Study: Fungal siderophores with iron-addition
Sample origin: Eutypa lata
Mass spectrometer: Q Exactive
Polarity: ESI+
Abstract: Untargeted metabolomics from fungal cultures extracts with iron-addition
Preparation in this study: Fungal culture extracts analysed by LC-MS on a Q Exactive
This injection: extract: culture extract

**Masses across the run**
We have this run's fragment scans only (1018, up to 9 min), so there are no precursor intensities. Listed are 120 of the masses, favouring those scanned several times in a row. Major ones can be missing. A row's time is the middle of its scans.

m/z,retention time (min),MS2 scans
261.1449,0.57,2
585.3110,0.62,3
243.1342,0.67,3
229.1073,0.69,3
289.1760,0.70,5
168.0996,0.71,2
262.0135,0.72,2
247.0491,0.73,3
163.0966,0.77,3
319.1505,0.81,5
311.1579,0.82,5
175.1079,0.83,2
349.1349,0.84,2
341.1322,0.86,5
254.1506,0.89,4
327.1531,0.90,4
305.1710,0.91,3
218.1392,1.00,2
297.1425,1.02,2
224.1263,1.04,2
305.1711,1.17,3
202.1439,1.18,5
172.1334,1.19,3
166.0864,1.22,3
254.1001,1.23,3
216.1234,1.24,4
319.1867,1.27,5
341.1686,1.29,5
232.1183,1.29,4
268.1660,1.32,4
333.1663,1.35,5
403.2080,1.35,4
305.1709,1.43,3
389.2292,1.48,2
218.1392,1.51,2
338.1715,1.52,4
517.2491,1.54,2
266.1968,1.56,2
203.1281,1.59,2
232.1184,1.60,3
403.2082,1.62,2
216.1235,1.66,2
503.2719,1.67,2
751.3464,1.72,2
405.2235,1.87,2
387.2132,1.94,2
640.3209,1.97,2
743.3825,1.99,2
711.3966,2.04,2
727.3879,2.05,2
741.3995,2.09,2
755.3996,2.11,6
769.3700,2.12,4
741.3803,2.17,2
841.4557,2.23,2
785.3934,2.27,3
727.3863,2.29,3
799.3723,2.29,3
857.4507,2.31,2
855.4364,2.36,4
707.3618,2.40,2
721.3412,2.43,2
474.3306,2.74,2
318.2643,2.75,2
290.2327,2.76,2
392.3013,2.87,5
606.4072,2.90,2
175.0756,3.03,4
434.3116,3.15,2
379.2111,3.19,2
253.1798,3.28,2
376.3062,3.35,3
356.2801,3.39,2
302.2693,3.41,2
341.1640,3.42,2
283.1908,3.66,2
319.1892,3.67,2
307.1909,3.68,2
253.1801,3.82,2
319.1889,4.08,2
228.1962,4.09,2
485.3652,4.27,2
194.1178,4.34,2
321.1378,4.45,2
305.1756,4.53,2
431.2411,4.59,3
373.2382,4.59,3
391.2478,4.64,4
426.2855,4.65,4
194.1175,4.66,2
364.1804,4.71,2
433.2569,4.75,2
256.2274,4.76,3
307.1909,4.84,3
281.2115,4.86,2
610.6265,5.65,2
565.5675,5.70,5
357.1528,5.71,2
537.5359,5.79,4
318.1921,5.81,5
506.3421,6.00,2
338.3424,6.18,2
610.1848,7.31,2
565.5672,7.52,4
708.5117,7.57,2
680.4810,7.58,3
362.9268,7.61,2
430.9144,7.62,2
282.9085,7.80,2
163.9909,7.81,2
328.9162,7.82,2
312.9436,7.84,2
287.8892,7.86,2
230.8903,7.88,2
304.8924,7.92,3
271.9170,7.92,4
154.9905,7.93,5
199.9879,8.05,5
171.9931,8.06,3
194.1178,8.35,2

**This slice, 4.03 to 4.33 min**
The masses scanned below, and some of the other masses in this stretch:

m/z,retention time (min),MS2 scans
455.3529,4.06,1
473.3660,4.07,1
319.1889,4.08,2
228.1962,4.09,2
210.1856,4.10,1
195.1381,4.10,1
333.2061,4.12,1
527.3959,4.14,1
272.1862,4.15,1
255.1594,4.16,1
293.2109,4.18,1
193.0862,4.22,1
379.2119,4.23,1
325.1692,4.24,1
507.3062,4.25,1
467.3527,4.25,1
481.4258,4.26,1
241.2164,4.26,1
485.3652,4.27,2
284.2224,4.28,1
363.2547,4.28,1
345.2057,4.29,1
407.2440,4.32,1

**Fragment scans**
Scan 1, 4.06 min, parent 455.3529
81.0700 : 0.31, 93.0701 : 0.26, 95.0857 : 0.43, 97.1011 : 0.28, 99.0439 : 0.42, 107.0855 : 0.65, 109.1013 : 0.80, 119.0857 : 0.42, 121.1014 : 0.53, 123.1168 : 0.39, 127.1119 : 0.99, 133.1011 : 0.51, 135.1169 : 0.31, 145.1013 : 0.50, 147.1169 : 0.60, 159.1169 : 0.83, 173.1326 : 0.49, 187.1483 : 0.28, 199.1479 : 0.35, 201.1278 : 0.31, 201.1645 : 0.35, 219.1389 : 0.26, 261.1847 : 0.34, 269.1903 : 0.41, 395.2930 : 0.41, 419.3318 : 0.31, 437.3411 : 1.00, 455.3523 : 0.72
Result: The ion is C30H47O3+. Estimated probability 1.00.
Annotated peaks: m/z 455.3523 C30H47O3+ (precursor); m/z 437.3411 C30H45O2+; m/z 419.3318 C30H43O+; m/z 269.1903 C19H25O+; m/z 261.1847 C17H25O2+; m/z 219.1389 C14H19O2+; m/z 201.1645 C15H21+; m/z 201.1278 C14H17O+; m/z 199.1479 C15H19+; m/z 187.1483 C14H19+; m/z 173.1326 C13H17+; m/z 159.1169 C12H15+; m/z 147.1169 C11H15+; m/z 145.1013 C11H13+; m/z 135.1169 C10H15+; m/z 133.1011 C10H13+; m/z 127.1119 C8H15O+; m/z 123.1168 C9H15+; m/z 121.1014 C9H13+; m/z 119.0857 C9H11+; m/z 109.1013 C8H13+; m/z 107.0855 C8H11+; m/z 99.0439 C5H7O2+; m/z 97.1011 C7H13+; m/z 95.0857 C7H11+; m/z 93.0701 C7H9+; m/z 81.0700 C6H9+

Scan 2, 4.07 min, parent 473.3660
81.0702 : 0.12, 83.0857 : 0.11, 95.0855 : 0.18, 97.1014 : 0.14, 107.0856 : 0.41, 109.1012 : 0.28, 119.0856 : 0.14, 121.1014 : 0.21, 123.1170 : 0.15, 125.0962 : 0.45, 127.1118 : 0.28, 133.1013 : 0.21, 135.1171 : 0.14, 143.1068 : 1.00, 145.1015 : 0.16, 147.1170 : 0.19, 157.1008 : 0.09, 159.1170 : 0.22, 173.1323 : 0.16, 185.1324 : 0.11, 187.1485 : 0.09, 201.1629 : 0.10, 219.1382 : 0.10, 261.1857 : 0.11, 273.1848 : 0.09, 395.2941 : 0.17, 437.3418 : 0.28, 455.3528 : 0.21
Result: The ion is C30H49O4+. Estimated probability 1.00.
Annotated peaks: m/z 455.3528 C30H47O3+; m/z 437.3418 C30H45O2+; m/z 395.2941 C27H39O2+; m/z 273.1848 C18H25O2+; m/z 261.1857 C17H25O2+; m/z 219.1382 C14H19O2+; m/z 187.1485 C14H19+; m/z 185.1324 C14H17+; m/z 173.1323 C13H17+; m/z 159.1170 C12H15+; m/z 157.1008 C12H13+; m/z 147.1170 C11H15+; m/z 145.1015 C11H13+; m/z 143.1068 C8H15O2+; m/z 135.1171 C10H15+; m/z 133.1013 C10H13+; m/z 127.1118 C8H15O+; m/z 125.0962 C8H13O+; m/z 123.1170 C9H15+; m/z 121.1014 C9H13+; m/z 119.0856 C9H11+; m/z 109.1012 C8H13+; m/z 107.0856 C8H11+; m/z 97.1014 C7H13+; m/z 95.0855 C7H11+; m/z 83.0857 C6H11+; m/z 81.0702 C6H9+

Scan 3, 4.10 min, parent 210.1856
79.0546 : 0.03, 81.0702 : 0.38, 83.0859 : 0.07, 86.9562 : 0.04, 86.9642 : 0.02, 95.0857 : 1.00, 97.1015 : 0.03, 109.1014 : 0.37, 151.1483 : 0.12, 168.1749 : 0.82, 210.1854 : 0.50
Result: The ion is C13H24NO+. Estimated probability 1.00.
Annotated peaks: m/z 210.1854 C13H24NO+ (precursor); m/z 168.1749 C11H22N+; m/z 151.1483 C11H19+; m/z 109.1014 C8H13+; m/z 95.0857 C7H11+; m/z 83.0859 C6H11+; m/z 81.0702 C6H9+

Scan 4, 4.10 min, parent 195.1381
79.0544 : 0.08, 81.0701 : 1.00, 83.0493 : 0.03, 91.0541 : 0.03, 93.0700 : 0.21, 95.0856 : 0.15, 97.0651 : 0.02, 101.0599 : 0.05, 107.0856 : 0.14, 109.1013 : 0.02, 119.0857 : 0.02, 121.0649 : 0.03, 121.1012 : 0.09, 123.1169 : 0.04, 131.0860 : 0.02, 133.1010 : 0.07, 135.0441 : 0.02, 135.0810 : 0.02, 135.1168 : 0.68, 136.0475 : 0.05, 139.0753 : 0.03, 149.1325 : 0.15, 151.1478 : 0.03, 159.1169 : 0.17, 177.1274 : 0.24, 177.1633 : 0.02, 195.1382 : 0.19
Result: The ion is C12H19O2+. Estimated probability 1.00.
Annotated peaks: m/z 195.1382 C12H19O2+ (precursor); m/z 177.1274 C12H17O+; m/z 159.1169 C12H15+; m/z 149.1325 C11H17+; m/z 135.1168 C10H15+; m/z 133.1010 C10H13+; m/z 121.1012 C9H13+; m/z 107.0856 C8H11+; m/z 101.0599 C5H9O2+; m/z 95.0856 C7H11+; m/z 93.0700 C7H9+; m/z 81.0701 C6H9+; m/z 79.0544 C6H7+

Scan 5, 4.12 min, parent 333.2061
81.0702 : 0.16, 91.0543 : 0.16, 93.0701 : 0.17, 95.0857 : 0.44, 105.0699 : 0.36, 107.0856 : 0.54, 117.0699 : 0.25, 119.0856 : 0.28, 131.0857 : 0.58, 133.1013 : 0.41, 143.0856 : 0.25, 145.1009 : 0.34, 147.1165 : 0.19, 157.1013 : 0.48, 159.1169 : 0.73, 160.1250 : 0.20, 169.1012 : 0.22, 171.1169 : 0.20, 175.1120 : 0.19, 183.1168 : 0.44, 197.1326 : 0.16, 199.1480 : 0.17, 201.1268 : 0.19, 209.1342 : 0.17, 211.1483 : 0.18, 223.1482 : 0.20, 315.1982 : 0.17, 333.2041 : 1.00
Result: Level 3: related to the [M+H]+ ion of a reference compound, CC1=CC(=O)C(=O)C(C)CC(CO)C(C)CC2C=C(C)C2CC1, with +O -H2 (+13.9793 Da). 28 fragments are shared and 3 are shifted. That gives C20H28O4 ([M+H]+). The link is tentative.
Annotated peaks: m/z 333.2041 C20H29O4+ (precursor); m/z 223.1482 C17H19+; m/z 201.1268 C14H17O+; m/z 199.1480 C15H19+; m/z 183.1168 C14H15+; m/z 175.1120 C12H15O+; m/z 171.1169 C13H15+; m/z 169.1012 C13H13+; m/z 159.1169 C12H15+; m/z 157.1013 C12H13+; m/z 147.1165 C11H15+; m/z 145.1009 C11H13+; m/z 143.0856 C11H11+; m/z 133.1013 C10H13+; m/z 131.0857 C10H11+; m/z 119.0856 C9H11+; m/z 117.0699 C9H9+; m/z 107.0856 C8H11+; m/z 105.0699 C8H9+; m/z 95.0857 C7H11+; m/z 93.0701 C7H9+; m/z 91.0543 C7H7+; m/z 81.0702 C6H9+

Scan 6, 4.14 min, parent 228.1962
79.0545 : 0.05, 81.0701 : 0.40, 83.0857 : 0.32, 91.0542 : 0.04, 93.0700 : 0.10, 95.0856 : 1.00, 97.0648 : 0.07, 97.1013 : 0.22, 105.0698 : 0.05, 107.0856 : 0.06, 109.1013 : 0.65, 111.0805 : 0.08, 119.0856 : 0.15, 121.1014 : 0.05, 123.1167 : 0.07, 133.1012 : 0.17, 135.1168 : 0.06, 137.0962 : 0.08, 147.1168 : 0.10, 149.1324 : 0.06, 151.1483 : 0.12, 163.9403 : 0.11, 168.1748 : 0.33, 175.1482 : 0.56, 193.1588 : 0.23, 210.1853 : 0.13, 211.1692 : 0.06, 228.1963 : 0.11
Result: The ion is C13H26NO2+. Estimated probability 1.00.
Annotated peaks: m/z 228.1963 C13H26NO2+ (precursor); m/z 211.1692 C13H23O2+; m/z 210.1853 C13H24NO+; m/z 193.1588 C13H21O+; m/z 175.1482 C13H19+; m/z 168.1748 C11H22N+; m/z 151.1483 C11H19+; m/z 149.1324 C11H17+; m/z 147.1168 C11H15+; m/z 135.1168 C10H15+; m/z 133.1012 C10H13+; m/z 123.1167 C9H15+; m/z 121.1014 C9H13+; m/z 119.0856 C9H11+; m/z 111.0805 C7H11O+; m/z 109.1013 C8H13+; m/z 107.0856 C8H11+; m/z 105.0698 C8H9+; m/z 97.1013 C7H13+; m/z 97.0648 C6H9O+; m/z 95.0856 C7H11+; m/z 93.0700 C7H9+; m/z 91.0542 C7H7+; m/z 83.0857 C6H11+; m/z 81.0701 C6H9+; m/z 79.0545 C6H7+

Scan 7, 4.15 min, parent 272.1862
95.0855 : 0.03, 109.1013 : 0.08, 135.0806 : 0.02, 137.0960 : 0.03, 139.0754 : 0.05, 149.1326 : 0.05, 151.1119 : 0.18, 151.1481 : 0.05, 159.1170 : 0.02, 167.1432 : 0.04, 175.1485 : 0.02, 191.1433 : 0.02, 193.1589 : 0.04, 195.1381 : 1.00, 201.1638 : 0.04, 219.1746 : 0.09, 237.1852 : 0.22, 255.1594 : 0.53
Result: The ion is C14H26NO4+. Estimated probability 1.00.
Annotated peaks: m/z 255.1594 C14H23O4+; m/z 195.1381 C12H19O2+; m/z 151.1481 C11H19+; m/z 151.1119 C10H15O+; m/z 149.1326 C11H17+; m/z 139.0754 C8H11O2+; m/z 109.1013 C8H13+

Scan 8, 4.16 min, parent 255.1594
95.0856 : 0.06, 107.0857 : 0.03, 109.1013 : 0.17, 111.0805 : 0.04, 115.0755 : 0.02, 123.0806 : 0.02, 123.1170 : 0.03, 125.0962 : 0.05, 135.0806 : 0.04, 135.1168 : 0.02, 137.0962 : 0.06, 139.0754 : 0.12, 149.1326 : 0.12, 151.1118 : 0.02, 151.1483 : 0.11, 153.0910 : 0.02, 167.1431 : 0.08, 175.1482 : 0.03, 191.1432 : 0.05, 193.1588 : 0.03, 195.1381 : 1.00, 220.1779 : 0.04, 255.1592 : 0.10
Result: The ion is C14H23O4+. Estimated probability 0.99.
Annotated peaks: m/z 255.1592 C14H23O4+ (precursor); m/z 195.1381 C12H19O2+; m/z 191.1432 C13H19O+; m/z 167.1431 C11H19O+; m/z 151.1483 C11H19+; m/z 149.1326 C11H17+; m/z 139.0754 C8H11O2+; m/z 137.0962 C9H13O+; m/z 125.0962 C8H13O+; m/z 109.1013 C8H13+; m/z 95.0856 C7H11+

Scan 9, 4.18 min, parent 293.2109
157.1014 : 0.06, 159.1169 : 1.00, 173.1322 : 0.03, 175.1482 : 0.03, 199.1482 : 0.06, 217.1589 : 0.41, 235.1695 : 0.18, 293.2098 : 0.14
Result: The ion is C18H29O3+. Estimated probability 0.96.
Annotated peaks: m/z 293.2098 C18H29O3+ (precursor); m/z 235.1695 C15H23O2+; m/z 217.1589 C15H21O+; m/z 199.1482 C15H19+; m/z 159.1169 C12H15+; m/z 157.1014 C12H13+

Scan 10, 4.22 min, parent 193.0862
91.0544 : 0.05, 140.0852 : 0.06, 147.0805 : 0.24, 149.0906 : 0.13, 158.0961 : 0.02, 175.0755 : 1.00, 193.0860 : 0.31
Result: Likely formula C11H12O3 ([M+H]+, ion C11H13O3+). Estimated probability 0.97.
Ranked candidates for C11H12O3 [M+H]+: 5-Methylmellein, Cc1ccc(O)c2c1CC(C)OC2=O 0.13; 8-methoxy-3-methyl-3,4-dihydro-1H-2-benzopyran-1-one, COc1cccc2c1C(=O)OC(C)C2 0.13; 8-hydroxy-3,7-dimethyl-3,4-dihydroisochromen-1-one, Cc1ccc2c(c1O)C(=O)OC(C)C2 0.05; 8-hydroxy-3,6-dimethyl-3,4-dihydroisochromen-1-one, Cc1cc(O)c2c(c1)CC(C)OC2=O 0.05; something else 0.64
Annotated peaks: m/z 193.0860 C11H13O3+ (precursor); m/z 175.0755 C11H11O2+; m/z 147.0805 C10H11O+; m/z 91.0544 C7H7+

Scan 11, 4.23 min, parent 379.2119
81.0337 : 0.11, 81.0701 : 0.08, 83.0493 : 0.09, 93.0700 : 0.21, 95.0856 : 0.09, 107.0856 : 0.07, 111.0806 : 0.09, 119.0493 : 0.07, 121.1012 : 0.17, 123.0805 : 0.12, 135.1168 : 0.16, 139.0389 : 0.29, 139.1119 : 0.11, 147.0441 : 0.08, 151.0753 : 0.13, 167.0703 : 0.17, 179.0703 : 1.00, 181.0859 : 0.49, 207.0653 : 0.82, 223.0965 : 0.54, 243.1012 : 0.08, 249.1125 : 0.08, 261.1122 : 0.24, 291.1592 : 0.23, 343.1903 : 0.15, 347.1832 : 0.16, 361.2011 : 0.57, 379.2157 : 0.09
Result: The ion is C21H31O6+. Estimated probability 1.00.
Annotated peaks: m/z 379.2157 C21H31O6+ (precursor); m/z 361.2011 C21H29O5+; m/z 343.1903 C21H27O4+; m/z 291.1592 C17H23O4+; m/z 261.1122 C15H17O4+; m/z 249.1125 C14H17O4+; m/z 223.0965 C12H15O4+; m/z 207.0653 C11H11O4+; m/z 181.0859 C10H13O3+; m/z 179.0703 C10H11O3+; m/z 167.0703 C9H11O3+; m/z 151.0753 C9H11O2+; m/z 147.0441 C9H7O2+; m/z 139.1119 C9H15O+; m/z 139.0389 C7H7O3+; m/z 135.1168 C10H15+; m/z 123.0805 C8H11O+; m/z 121.1012 C9H13+; m/z 119.0493 C8H7O+; m/z 111.0806 C7H11O+; m/z 107.0856 C8H11+; m/z 95.0856 C7H11+; m/z 93.0700 C7H9+; m/z 83.0493 C5H7O+; m/z 81.0701 C6H9+; m/z 81.0337 C5H5O+

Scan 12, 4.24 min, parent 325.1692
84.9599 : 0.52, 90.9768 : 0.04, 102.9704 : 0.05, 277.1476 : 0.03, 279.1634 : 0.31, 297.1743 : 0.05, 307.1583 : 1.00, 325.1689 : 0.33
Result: Probably not a sample metabolite as such: calcium adduct ion, CaC16H29O4+. Estimated probability 0.62.

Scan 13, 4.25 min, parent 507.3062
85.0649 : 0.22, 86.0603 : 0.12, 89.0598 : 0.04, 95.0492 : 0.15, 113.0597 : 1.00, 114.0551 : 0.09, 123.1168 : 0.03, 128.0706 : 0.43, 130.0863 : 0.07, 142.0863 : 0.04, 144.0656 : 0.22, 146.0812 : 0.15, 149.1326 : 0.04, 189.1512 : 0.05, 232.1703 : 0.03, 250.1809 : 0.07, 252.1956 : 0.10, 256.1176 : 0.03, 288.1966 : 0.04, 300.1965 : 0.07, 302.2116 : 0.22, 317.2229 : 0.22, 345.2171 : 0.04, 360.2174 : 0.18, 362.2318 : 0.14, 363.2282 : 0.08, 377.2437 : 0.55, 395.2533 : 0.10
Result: Best ion formula, uncertain: C27H43N2O7+. Estimated probability 0.53.
Annotated peaks: m/z 395.2533 C21H35N2O5+; m/z 377.2437 C21H33N2O4+; m/z 363.2282 C20H31N2O4+; m/z 362.2318 C21H32NO4+; m/z 360.2174 C21H30NO4+; m/z 345.2171 C20H29N2O3+; m/z 317.2229 C19H29N2O2+; m/z 302.2116 C19H28NO2+; m/z 300.1965 C19H26NO2+; m/z 288.1966 C18H26NO2+; m/z 252.1956 C15H26NO2+; m/z 250.1809 C15H24NO2+; m/z 146.0812 C6H12NO3+; m/z 144.0656 C6H10NO3+; m/z 142.0863 C7H12NO2+; m/z 130.0863 C6H12NO2+; m/z 128.0706 C6H10NO2+; m/z 114.0551 C5H8NO2+; m/z 113.0597 C6H9O2+; m/z 95.0492 C6H7O+; m/z 86.0603 C4H8NO+; m/z 85.0649 C5H9O+

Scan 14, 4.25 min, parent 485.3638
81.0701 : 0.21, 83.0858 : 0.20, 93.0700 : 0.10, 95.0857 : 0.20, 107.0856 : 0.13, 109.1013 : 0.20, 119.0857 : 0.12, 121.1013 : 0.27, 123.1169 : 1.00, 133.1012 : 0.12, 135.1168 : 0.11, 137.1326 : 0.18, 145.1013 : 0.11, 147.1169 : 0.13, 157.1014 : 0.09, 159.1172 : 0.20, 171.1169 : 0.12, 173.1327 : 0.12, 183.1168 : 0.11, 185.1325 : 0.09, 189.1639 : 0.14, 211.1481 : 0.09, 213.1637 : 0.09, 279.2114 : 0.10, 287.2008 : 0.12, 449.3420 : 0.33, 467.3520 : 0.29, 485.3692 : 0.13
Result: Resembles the [M+H-2H2O]+ spectrum of Protopanaxatriol (CC(C)=CCCC(C)(O)C1CCC2(C)C1C(O)CC1C3(C)CCC(O)C(C)(C)C3C(O)CC12C, m/z 441.3727); the precursor differs by +CO2. (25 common, 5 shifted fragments) That gives C31H49O4+. The formula is firmer than the structure.
Annotated peaks: m/z 467.3520 C31H47O3+; m/z 449.3420 C31H45O2+; m/z 189.1639 C14H21+; m/z 185.1325 C14H17+; m/z 173.1327 C13H17+; m/z 171.1169 C13H15+; m/z 159.1172 C12H15+; m/z 147.1169 C11H15+; m/z 145.1013 C11H13+; m/z 137.1326 C10H17+; m/z 135.1168 C10H15+; m/z 133.1012 C10H13+; m/z 123.1169 C9H15+; m/z 121.1013 C9H13+; m/z 119.0857 C9H11+; m/z 109.1013 C8H13+; m/z 107.0856 C8H11+; m/z 95.0857 C7H11+; m/z 93.0700 C7H9+; m/z 83.0858 C6H11+; m/z 81.0701 C6H9+

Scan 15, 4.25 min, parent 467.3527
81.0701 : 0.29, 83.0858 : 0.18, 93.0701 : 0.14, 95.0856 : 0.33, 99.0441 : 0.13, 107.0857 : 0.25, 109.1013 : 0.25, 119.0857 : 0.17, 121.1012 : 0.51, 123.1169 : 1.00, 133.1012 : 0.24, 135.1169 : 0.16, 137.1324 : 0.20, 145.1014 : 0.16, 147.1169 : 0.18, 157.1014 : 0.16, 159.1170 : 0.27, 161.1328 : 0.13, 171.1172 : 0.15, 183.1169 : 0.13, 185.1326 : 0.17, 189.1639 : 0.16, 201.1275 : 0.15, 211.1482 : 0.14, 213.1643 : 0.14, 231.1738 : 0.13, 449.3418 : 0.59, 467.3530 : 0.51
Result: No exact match. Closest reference: enoxolone, CC1(C(=O)O)CCC2(C)CCC3(C)C(=CC(=O)C4C5(C)CCC(O)C(C)(C)C5CCC43C)C2C1 ([M+H-H2O]+ 453.3363), shifted by +14.0157 (+CH2). (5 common, 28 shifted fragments) That gives C31H47O3+. The link is tentative.
Annotated peaks: m/z 467.3530 C31H47O3+ (precursor); m/z 449.3418 C31H45O2+; m/z 231.1738 C16H23O+; m/z 213.1643 C16H21+; m/z 189.1639 C14H21+; m/z 185.1326 C14H17+; m/z 183.1169 C14H15+; m/z 171.1172 C13H15+; m/z 161.1328 C12H17+; m/z 159.1170 C12H15+; m/z 157.1014 C12H13+; m/z 147.1169 C11H15+; m/z 145.1014 C11H13+; m/z 137.1324 C10H17+; m/z 135.1169 C10H15+; m/z 133.1012 C10H13+; m/z 123.1169 C9H15+; m/z 121.1012 C9H13+; m/z 119.0857 C9H11+; m/z 109.1013 C8H13+; m/z 107.0857 C8H11+; m/z 95.0856 C7H11+; m/z 93.0701 C7H9+; m/z 83.0858 C6H11+; m/z 81.0701 C6H9+

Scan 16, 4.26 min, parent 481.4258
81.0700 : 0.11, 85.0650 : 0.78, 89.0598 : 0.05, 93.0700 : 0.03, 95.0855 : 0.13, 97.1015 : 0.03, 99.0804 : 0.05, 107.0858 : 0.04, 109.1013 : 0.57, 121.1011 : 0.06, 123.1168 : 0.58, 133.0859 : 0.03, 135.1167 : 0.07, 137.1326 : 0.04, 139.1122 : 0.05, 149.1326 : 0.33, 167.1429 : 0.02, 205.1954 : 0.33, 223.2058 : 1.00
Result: Formula only (level 4): C30H56O4, [M+H]+.
Annotated peaks: m/z 223.2058 C15H27O+; m/z 205.1954 C15H25+; m/z 149.1326 C11H17+; m/z 139.1122 C9H15O+; m/z 137.1326 C10H17+; m/z 135.1167 C10H15+; m/z 123.1168 C9H15+; m/z 121.1011 C9H13+; m/z 109.1013 C8H13+; m/z 107.0858 C8H11+; m/z 99.0804 C6H11O+; m/z 95.0855 C7H11+; m/z 85.0650 C5H9O+; m/z 81.0700 C6H9+

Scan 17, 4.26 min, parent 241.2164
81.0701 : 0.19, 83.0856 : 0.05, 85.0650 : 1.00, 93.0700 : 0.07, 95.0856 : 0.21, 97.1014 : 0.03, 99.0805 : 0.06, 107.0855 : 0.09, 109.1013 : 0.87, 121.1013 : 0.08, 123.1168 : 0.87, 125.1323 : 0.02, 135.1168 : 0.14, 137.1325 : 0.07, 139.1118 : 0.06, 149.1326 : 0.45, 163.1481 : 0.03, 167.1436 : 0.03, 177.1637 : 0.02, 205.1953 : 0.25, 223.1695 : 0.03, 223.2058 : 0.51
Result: Likely formula C15H28O2 ([M+H]+, ion C15H29O2+). Estimated probability 0.93.
Annotated peaks: m/z 223.2058 C15H27O+; m/z 205.1953 C15H25+; m/z 139.1118 C9H15O+; m/z 137.1325 C10H17+; m/z 123.1168 C9H15+; m/z 121.1013 C9H13+; m/z 109.1013 C8H13+; m/z 107.0855 C8H11+; m/z 99.0805 C6H11O+; m/z 95.0856 C7H11+; m/z 93.0700 C7H9+; m/z 85.0650 C5H9O+; m/z 83.0856 C6H11+; m/z 81.0701 C6H9+

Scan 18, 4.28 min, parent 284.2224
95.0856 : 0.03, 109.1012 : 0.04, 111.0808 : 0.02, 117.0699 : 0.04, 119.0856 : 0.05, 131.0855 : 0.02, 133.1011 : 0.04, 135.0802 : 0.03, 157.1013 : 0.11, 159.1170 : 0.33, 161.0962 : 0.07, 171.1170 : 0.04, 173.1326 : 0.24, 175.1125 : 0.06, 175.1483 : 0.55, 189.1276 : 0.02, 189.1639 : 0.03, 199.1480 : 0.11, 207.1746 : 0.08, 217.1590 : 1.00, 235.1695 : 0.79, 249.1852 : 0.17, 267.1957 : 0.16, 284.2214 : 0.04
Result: Likely formula C16H26O3 ([M+NH4]+, ion C16H30NO3+). Estimated probability 0.99.
Annotated peaks: m/z 284.2214 C16H30NO3+ (precursor); m/z 267.1957 C16H27O3+; m/z 249.1852 C16H25O2+; m/z 235.1695 C15H23O2+; m/z 217.1590 C15H21O+; m/z 207.1746 C14H23O+; m/z 199.1480 C15H19+; m/z 175.1483 C13H19+; m/z 173.1326 C13H17+; m/z 133.1011 C10H13+; m/z 119.0856 C9H11+; m/z 117.0699 C9H9+; m/z 109.1012 C8H13+

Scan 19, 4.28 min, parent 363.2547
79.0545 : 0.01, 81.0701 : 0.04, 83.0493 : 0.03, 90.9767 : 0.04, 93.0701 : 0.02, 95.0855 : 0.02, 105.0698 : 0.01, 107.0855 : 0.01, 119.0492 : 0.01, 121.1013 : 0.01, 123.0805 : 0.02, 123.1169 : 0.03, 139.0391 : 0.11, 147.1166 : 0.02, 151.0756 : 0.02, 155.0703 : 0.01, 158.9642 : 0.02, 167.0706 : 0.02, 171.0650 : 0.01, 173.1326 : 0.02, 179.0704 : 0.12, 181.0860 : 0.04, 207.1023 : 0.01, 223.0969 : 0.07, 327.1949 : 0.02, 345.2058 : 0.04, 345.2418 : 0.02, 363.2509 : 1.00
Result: Tentative formulas, best first: C22H35O4+ 0.71. Assuming C22H35O4+: peaks explained: 345.2418 C22H33O3+, 223.0969 C12H15O4+, 207.1023 C12H15O3+, 181.0860 C10H13O3+, 179.0704 C10H11O3+, 173.1326 C13H17+, 171.0650 C8H11O4+, 167.0706 C9H11O3+, 155.0703 C8H11O3+, 151.0756 C9H11O2+, 147.1166 C11H15+, 139.0391 C7H7O3+, 123.1169 C9H15+, 123.0805 C8H11O+, 121.1013 C9H13+, 119.0492 C8H7O+, 107.0855 C8H11+, 105.0698 C8H9+, 95.0855 C7H11+, 93.0701 C7H9+, 83.0493 C5H7O+, 81.0701 C6H9+, 79.0545 C6H7+.

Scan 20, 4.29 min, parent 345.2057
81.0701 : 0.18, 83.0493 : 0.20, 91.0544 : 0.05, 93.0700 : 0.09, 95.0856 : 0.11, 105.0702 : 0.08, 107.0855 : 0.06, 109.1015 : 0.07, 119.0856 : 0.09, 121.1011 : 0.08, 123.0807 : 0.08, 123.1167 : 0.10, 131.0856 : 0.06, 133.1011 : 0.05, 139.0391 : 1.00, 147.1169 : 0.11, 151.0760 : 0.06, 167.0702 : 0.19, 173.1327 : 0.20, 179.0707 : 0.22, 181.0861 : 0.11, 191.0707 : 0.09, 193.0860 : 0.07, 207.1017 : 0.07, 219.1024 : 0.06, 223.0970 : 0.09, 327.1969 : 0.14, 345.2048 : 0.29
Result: The ion is C21H29O4+. Estimated probability 0.99.
Annotated peaks: m/z 345.2048 C21H29O4+ (precursor); m/z 327.1969 C21H27O3+; m/z 223.0970 C12H15O4+; m/z 219.1024 C13H15O3+; m/z 207.1017 C12H15O3+; m/z 193.0860 C11H13O3+; m/z 191.0707 C11H11O3+; m/z 181.0861 C10H13O3+; m/z 179.0707 C10H11O3+; m/z 173.1327 C13H17+; m/z 167.0702 C9H11O3+; m/z 151.0760 C9H11O2+; m/z 147.1169 C11H15+; m/z 139.0391 C7H7O3+; m/z 133.1011 C10H13+; m/z 131.0856 C10H11+; m/z 123.1167 C9H15+; m/z 123.0807 C8H11O+; m/z 121.1011 C9H13+; m/z 119.0856 C9H11+; m/z 109.1015 C8H13+; m/z 107.0855 C8H11+; m/z 105.0702 C8H9+; m/z 95.0856 C7H11+; m/z 93.0700 C7H9+; m/z 91.0544 C7H7+; m/z 83.0493 C5H7O+; m/z 81.0701 C6H9+

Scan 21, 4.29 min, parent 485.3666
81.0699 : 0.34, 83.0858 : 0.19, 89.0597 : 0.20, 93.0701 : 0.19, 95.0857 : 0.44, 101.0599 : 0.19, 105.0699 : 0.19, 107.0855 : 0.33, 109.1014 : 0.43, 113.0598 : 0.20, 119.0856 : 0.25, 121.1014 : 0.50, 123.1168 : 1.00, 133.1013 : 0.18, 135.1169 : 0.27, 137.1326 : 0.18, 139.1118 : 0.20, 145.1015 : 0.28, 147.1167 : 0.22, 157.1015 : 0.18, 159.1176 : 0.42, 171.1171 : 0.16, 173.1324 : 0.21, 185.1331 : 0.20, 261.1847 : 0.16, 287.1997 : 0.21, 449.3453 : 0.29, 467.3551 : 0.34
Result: Mass differences fit H2O to 467.3551, 2 H2O to 449.3453. By mass alone: 173.1324 C13H17+, 171.1171 C13H15+, 159.1176 C12H15+, 157.1015 C12H13+, 147.1167 C11H15+, 145.1015 C11H13+, 139.1118 C9H15O+, 137.1326 C10H17+, 135.1169 C10H15+, 133.1013 C10H13+, 123.1168 C9H15+, 121.1014 C9H13+, 119.0856 C9H11+, 113.0598 C6H9O2+, 109.1014 C8H13+, 107.0855 C8H11+, 105.0699 C8H9+, 101.0599 C5H9O2+, 95.0857 C7H11+, 93.0701 C7H9+, 89.0597 C4H9O2+, 83.0858 C6H11+, 81.0699 C6H9+. Often a marker: 89.0597 (polyethylene glycol unit); isomers are possible.

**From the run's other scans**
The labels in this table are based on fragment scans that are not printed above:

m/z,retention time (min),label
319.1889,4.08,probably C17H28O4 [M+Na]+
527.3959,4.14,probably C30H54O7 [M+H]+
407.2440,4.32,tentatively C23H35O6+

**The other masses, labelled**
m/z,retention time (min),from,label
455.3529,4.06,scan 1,C30H47O3+
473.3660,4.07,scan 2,C30H49O4+
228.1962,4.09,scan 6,C13H26NO2+
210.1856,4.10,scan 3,C13H24NO+
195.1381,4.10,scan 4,C12H19O2+
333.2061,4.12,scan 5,probably C20H28O4 [M+H]+
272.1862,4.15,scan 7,C14H26NO4+
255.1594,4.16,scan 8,C14H23O4+
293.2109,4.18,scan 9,C18H29O3+
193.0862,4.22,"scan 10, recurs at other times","probably C11H12O3 [M+H]+ (perhaps background, or a peak's tail)"
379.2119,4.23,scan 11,C21H31O6+
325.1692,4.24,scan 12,probably a calcium adduct ion
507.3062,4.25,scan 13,tentatively C27H43N2O7+
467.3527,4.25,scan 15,C31H47O3+
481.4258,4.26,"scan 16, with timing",probably [2M+H]+ of the molecule that gives 241.2164 (C15H28O2)
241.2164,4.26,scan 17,probably C15H28O2 [M+H]+
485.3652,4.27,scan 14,C31H49O4+
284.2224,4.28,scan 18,probably C16H26O3 [M+NH4]+
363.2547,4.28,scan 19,unknown
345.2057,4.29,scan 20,C21H29O4+

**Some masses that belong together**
- At 4.26 min, 2 masses probably come from one molecule, C15H28O2: 241.2164 [M+H]+ and 481.4258 [2M+H]+.